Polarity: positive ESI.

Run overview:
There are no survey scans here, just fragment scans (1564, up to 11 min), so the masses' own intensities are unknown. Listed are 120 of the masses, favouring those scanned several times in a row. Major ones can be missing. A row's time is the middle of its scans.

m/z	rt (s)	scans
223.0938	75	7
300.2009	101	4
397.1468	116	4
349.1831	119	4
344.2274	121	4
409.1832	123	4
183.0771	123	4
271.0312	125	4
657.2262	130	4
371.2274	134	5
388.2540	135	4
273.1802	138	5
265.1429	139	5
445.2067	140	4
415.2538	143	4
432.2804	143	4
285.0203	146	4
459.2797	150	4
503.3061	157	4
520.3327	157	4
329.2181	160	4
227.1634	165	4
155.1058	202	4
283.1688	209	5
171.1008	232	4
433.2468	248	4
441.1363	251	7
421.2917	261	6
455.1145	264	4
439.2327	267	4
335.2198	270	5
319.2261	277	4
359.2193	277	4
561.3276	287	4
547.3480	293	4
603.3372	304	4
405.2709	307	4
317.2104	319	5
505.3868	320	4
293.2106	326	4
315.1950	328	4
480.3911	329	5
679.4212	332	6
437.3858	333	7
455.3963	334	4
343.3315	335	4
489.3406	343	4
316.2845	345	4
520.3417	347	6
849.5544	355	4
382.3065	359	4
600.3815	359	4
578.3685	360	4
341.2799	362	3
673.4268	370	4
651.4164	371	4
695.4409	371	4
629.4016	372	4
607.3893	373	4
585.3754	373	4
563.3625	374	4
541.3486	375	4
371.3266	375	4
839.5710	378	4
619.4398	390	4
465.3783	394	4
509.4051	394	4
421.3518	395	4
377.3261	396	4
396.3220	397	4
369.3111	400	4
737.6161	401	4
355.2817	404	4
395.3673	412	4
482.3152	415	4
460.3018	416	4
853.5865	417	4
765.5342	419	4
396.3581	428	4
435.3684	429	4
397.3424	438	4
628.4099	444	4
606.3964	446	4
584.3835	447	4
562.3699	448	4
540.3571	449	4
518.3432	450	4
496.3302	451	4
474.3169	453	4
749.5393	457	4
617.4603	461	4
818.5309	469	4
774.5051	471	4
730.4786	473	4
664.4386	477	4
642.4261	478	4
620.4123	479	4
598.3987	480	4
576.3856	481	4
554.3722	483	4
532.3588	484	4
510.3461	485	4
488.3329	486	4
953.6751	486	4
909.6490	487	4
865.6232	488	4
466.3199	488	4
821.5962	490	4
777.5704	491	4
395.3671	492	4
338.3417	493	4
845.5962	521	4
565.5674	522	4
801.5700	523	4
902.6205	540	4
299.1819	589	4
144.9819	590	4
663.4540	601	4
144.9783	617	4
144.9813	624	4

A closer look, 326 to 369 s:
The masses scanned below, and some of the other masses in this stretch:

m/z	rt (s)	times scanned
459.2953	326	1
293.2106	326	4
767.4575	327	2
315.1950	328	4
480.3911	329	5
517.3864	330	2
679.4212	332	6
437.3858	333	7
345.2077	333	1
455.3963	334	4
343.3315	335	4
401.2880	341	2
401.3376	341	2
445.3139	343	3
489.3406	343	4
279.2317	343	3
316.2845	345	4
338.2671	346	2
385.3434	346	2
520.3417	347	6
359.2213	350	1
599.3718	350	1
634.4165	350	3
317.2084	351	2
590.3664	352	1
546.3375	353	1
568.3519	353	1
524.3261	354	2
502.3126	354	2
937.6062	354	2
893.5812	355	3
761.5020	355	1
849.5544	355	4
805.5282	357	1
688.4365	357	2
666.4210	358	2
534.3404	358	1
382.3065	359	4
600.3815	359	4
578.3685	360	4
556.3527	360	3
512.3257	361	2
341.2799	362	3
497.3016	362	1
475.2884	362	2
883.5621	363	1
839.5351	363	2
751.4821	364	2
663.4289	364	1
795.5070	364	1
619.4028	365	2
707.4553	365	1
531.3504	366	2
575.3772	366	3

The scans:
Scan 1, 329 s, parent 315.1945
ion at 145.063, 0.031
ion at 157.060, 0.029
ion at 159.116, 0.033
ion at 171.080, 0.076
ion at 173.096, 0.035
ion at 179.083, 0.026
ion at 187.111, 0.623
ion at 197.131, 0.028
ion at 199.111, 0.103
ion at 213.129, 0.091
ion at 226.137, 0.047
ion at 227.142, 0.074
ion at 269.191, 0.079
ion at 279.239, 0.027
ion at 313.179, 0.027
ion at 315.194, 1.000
Level 3: C20H26O3 | [M+H]+ | 1,4a-dimethyl-9-oxo-7-propan-2-yl-3,4,10,10a-tetrahydro-2H-phenanthrene-1-carboxylic acid or isomer | C12CC(=O)c3cc(C(C)C)ccc3C1(C)CCCC2(C)C(=O)O.
Annotated peaks:
159.116: C12H15+
171.080: C12H11O+
173.096: C12H13O+
187.111: C13H15O+
197.131: C15H17+
199.111: C14H15O+
227.142: C16H19O+ loss of C4H8O2
269.191: C19H25O+ loss of CH2O2
315.194: C20H27O3+ precursor

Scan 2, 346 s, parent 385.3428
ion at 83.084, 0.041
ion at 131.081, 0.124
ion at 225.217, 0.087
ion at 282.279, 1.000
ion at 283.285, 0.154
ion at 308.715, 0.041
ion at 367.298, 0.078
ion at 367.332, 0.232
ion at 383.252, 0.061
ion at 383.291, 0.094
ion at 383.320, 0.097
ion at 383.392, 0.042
Ion formula C22H45N2O3+; adduct and structure open.
Annotated peaks:
131.081: C5H11N2O2+
282.279: C18H36NO+
367.332: C22H43N2O2+ loss of H2O

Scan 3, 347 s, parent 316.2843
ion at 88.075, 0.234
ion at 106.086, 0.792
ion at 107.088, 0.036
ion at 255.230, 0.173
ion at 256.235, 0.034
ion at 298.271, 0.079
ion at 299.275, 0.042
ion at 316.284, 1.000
Ion C18H38NO3+, likely [M+H]+ of C18H37NO3; structure open. This scan alone may not settle the call.
Annotated peaks:
106.086: C4H12NO2+
316.284: C18H38NO3+ precursor
Ranked candidates for C18H37NO3 [M+H]+:
N,N-bis(2-hydroxyethyl)tetradecanamide, CCCCCCCCCCCCCC(=O)N(CCO)CCO, p=38%
other, p=62%

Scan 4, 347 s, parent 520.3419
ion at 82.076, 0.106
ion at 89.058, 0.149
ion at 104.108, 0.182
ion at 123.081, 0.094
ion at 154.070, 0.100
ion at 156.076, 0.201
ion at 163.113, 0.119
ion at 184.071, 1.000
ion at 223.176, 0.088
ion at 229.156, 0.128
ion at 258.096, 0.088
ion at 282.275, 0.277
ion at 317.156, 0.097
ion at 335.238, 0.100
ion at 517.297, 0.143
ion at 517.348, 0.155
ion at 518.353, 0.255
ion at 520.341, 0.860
Ion formula C26H51NO7P+; adduct and structure open. This scan alone may not settle the call.

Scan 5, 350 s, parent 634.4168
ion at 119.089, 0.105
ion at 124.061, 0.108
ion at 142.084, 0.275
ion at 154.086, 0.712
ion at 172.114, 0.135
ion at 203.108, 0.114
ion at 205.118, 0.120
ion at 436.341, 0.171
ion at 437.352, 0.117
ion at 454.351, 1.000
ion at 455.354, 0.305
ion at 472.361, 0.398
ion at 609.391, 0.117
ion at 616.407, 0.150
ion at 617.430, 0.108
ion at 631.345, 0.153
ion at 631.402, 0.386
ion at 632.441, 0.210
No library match. No formula scored well. Mass differences fit H2O to 616.407, C6H10O5 to 472.361, C6H12O6 to 454.351. Small ions: 154.086 C8H12NO2+.

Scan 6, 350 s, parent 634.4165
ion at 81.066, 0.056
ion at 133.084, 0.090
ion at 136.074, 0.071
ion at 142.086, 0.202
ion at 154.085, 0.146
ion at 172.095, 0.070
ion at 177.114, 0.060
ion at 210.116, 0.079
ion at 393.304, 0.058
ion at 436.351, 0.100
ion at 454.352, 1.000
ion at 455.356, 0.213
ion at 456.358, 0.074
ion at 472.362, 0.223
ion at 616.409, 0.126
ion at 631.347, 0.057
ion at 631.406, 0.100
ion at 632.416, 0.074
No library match. No formula scored well. Mass differences fit C6H10O5 to 472.362, C6H12O6 to 454.352. Small ions: 142.086 C7H12NO2+.

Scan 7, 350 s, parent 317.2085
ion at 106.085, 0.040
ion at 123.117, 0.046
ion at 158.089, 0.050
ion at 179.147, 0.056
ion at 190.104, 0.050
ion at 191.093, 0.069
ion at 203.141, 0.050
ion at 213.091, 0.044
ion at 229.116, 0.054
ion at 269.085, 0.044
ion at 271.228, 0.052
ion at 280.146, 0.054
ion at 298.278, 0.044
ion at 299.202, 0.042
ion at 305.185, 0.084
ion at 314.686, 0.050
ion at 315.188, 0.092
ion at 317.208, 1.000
Ion formula probably C18H30NaO3+. This scan alone may not settle the call.

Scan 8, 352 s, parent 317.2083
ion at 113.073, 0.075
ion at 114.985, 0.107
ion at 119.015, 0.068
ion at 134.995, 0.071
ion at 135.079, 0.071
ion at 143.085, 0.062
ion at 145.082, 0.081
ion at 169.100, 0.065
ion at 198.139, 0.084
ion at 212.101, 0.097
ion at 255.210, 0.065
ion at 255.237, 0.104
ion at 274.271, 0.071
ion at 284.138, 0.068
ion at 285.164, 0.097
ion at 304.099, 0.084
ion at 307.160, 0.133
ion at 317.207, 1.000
Ion formula probably C18H30NaO3+. This scan alone may not settle the call.

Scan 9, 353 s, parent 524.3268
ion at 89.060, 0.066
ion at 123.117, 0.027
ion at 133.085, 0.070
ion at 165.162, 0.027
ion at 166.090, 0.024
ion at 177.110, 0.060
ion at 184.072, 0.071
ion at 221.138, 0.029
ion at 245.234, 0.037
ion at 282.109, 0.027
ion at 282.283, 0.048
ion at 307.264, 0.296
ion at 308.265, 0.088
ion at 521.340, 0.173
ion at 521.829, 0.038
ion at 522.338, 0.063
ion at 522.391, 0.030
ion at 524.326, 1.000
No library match. No formula scored well. Small ions: 89.060 C4H9O2+. Often a marker: 89.060 (polyethylene glycol unit); isomers are possible.

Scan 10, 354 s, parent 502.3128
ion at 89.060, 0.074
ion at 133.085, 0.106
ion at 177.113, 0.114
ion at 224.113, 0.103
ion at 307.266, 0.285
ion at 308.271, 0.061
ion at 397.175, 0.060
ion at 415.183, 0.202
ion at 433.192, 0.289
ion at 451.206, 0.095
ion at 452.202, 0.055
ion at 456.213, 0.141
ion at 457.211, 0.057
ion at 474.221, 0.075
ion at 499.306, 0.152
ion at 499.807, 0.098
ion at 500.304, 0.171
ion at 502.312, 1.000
Ion formula probably C27H45NNaO6+. This scan alone may not settle the call.

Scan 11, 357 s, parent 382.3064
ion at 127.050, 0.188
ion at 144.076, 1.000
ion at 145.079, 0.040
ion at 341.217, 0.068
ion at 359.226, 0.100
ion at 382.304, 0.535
Ion formula probably C21H40N3O3+. This scan alone may not settle the call.
Annotated peaks:
127.050: C5H7N2O2+
144.076: C5H10N3O2+
382.304: C21H40N3O3+ precursor

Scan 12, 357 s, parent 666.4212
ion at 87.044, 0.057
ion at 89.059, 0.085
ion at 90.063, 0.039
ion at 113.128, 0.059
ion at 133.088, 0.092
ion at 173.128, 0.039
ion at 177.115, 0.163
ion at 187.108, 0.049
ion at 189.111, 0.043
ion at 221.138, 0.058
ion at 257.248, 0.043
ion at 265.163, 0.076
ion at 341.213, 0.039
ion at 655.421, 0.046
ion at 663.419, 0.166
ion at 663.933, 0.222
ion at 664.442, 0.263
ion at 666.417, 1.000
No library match. No formula scored well. Small ions: 173.128 C8H17N2O2+, 87.044 C4H7O2+.

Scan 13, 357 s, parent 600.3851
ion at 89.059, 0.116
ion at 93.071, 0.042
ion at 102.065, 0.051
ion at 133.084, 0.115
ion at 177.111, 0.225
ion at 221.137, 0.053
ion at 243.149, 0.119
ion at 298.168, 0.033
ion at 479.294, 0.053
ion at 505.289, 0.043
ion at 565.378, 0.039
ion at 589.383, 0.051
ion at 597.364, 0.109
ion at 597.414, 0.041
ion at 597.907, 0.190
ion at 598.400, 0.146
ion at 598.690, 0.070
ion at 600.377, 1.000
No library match. No formula scored well. Small ions: 89.059 C4H9O2+. Often a marker: 89.059 (polyethylene glycol unit); isomers are possible.

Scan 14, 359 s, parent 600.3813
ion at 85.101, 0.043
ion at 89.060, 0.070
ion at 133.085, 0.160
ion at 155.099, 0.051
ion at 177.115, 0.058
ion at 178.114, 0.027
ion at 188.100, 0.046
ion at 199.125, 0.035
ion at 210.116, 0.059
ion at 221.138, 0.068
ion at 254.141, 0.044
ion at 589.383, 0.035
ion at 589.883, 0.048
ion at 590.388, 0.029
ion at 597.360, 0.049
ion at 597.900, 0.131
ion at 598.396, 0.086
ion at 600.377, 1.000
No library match. No formula scored well. Small ions: 89.060 C4H9O2+, 85.101 C6H13+. Often a marker: 89.060 (polyethylene glycol unit); isomers are possible.

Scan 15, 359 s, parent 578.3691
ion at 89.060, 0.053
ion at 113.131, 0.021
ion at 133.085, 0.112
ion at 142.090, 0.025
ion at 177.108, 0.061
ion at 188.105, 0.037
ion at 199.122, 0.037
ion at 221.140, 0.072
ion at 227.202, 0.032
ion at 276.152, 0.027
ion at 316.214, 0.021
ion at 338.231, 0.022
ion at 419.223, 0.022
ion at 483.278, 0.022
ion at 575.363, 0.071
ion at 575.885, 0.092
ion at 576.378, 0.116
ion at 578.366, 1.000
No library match. No formula scored well. Small ions: 89.060 C4H9O2+. Often a marker: 89.060 (polyethylene glycol unit); isomers are possible.

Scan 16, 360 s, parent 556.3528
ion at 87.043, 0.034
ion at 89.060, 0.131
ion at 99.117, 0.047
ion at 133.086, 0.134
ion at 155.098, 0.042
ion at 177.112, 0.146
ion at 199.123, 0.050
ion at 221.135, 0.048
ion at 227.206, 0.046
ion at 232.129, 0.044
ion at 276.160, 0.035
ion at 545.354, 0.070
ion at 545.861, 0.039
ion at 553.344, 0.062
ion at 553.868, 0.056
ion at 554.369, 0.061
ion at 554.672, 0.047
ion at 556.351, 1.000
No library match. No formula scored well. Small ions: 133.086 C6H13O3+, 99.117 C7H15+, 89.060 C4H9O2+, 87.043 C4H7O2+. Often a marker: 133.086 (polyethylene glycol unit), 89.060 (polyethylene glycol unit); isomers are possible.

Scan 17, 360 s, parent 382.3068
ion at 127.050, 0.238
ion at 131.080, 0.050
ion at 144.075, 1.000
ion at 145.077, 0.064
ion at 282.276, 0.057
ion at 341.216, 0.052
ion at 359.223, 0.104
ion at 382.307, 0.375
Ion formula probably C21H40N3O3+. This scan alone may not settle the call.

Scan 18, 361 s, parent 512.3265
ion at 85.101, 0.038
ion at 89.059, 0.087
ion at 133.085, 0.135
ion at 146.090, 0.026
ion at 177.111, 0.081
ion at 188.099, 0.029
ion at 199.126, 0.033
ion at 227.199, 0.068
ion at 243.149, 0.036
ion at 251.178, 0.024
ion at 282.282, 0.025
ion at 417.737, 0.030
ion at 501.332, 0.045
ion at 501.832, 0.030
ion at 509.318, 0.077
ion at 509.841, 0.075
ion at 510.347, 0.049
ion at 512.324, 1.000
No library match. No formula scored well. Small ions: 89.059 C4H9O2+, 85.101 C6H13+. Often a marker: 89.059 (polyethylene glycol unit); isomers are possible.

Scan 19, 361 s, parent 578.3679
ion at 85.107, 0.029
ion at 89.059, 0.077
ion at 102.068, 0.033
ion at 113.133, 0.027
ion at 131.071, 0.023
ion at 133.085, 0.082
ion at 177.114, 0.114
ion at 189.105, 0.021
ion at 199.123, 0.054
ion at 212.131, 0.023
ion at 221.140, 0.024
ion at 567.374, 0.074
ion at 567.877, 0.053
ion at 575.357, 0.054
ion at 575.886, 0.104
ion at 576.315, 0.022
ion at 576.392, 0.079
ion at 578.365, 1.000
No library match. No formula scored well.

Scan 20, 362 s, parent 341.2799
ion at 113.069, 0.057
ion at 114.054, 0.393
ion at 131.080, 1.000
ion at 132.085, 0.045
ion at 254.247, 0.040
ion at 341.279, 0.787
Ion formula C19H37N2O3+; adduct and structure open. This scan alone may not settle the call.

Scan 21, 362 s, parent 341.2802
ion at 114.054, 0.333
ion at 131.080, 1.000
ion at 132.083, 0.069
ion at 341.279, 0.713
Ion formula C19H37N2O3+; adduct and structure open. This scan alone may not settle the call.

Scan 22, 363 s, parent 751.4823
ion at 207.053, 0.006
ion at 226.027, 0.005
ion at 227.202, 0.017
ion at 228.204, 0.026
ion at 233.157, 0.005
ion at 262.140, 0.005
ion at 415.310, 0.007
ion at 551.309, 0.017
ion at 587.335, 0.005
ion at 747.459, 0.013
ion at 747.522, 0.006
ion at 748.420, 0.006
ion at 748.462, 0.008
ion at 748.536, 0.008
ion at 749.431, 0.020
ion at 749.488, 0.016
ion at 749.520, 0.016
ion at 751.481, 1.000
Ion formula probably C36H72NaO14+. This scan alone may not settle the call.

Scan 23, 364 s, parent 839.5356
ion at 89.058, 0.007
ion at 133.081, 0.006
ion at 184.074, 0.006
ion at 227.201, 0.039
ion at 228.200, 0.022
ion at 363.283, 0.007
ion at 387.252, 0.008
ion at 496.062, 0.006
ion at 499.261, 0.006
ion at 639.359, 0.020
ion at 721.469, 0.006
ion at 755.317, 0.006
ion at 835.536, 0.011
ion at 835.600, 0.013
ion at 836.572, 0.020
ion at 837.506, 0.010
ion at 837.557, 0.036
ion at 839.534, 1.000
Ion formula probably C40H80NaO16+. Another ion of the same compound would help confirm this.

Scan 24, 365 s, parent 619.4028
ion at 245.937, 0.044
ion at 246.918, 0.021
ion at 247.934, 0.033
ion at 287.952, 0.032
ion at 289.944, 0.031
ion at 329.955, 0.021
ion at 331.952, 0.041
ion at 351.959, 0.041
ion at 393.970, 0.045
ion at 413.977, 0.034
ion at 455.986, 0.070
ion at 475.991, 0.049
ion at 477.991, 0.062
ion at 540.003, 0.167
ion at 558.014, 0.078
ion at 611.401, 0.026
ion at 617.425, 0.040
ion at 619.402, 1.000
Ion formula probably C30H60NaO11+. This scan alone may not settle the call.

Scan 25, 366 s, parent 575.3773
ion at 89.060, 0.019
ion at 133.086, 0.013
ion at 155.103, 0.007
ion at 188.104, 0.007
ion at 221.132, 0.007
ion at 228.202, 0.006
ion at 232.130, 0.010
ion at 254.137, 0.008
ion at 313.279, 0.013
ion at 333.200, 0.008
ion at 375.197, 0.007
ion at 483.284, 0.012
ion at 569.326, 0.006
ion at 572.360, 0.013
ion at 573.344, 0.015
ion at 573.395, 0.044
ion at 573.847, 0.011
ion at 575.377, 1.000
Ion formula probably C28H56NaO10+. This scan alone may not settle the call.

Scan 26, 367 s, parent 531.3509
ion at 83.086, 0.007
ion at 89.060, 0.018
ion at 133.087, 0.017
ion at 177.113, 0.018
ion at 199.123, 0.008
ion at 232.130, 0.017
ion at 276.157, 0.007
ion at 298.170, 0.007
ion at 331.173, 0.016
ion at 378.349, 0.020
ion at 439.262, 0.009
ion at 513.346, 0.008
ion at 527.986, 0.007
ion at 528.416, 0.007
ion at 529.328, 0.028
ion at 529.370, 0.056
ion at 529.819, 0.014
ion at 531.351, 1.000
Ion formula probably C26H52NaO9+. Another ion of the same compound would help confirm this.

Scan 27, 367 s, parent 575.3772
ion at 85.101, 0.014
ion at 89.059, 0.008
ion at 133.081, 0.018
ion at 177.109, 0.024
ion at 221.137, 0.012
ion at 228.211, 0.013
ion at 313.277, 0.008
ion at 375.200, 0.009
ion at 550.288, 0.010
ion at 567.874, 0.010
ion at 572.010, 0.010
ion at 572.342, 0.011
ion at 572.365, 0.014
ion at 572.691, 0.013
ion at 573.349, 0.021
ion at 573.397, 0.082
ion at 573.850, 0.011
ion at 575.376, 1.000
Ion formula probably C28H56NaO10+. This scan alone may not settle the call.

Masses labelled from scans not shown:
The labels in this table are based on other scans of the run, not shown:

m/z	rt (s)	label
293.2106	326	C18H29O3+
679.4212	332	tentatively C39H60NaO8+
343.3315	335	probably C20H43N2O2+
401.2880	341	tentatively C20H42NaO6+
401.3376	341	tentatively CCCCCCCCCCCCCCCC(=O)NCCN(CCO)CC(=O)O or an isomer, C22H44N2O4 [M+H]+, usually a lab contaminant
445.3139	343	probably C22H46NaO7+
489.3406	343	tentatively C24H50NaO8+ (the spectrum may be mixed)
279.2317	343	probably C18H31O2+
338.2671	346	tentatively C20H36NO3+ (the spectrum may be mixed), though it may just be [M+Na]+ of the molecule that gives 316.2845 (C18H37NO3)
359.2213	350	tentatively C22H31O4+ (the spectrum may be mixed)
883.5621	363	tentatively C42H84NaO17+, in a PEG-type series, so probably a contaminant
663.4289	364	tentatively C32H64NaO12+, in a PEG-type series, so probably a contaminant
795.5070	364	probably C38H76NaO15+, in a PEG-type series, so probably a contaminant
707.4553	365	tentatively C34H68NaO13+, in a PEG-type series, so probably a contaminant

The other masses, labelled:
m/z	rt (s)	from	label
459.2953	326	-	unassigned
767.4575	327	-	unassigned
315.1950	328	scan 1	tentatively 1,4a-dimethyl-9-oxo-7-propan-2-yl-3,4,10,10a-tetrahydro-2H-phenanthrene-1-carboxylic acid or an isomer, C20H26O3 [M+H]+
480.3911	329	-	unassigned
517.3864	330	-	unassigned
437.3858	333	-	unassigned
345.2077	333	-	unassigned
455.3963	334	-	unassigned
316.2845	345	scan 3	probably C18H37NO3 [M+H]+
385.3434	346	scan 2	C22H45N2O3+
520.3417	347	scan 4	probably C26H51NO7P+
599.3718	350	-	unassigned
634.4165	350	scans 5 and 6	unassigned
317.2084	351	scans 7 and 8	tentatively C18H30NaO3+
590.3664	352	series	likely a PEG-type polymer or detergent, one of a series with steps of C2H4O
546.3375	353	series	likely a PEG-type polymer or detergent, one of a series with steps of C2H4O
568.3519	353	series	likely a PEG-type polymer or detergent, one of a series with steps of C2H4O
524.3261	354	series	likely a PEG-type polymer or detergent, one of a series with steps of C2H4O
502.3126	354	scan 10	tentatively C27H45NNaO6+, in a PEG-type series, so probably a contaminant
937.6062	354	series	likely a PEG-type polymer or detergent, one of a series with steps of C2H4O
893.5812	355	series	likely a PEG-type polymer or detergent, one of a series with steps of C2H4O
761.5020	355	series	likely a PEG-type polymer or detergent, one of a series with steps of C2H4O
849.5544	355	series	likely a PEG-type polymer or detergent, one of a series with steps of C2H4O
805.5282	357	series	likely a PEG-type polymer or detergent, one of a series with steps of C2H4O
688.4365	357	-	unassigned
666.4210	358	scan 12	unassigned
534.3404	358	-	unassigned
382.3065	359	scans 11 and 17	tentatively C21H40N3O3+
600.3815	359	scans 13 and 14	unassigned
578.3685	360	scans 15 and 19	unassigned
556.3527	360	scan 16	unassigned
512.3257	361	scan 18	unassigned
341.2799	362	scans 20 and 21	probably C19H37N2O3+
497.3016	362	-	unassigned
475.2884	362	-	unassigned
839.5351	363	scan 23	tentatively C40H80NaO16+, in a PEG-type series, so probably a contaminant
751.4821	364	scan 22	tentatively C36H72NaO14+, in a PEG-type series, so probably a contaminant
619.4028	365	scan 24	tentatively C30H60NaO11+, in a PEG-type series, so probably a contaminant
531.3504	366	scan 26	tentatively C26H52NaO9+, in a PEG-type series, so probably a contaminant
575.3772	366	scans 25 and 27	tentatively C28H56NaO10+, in a PEG-type series, so probably a contaminant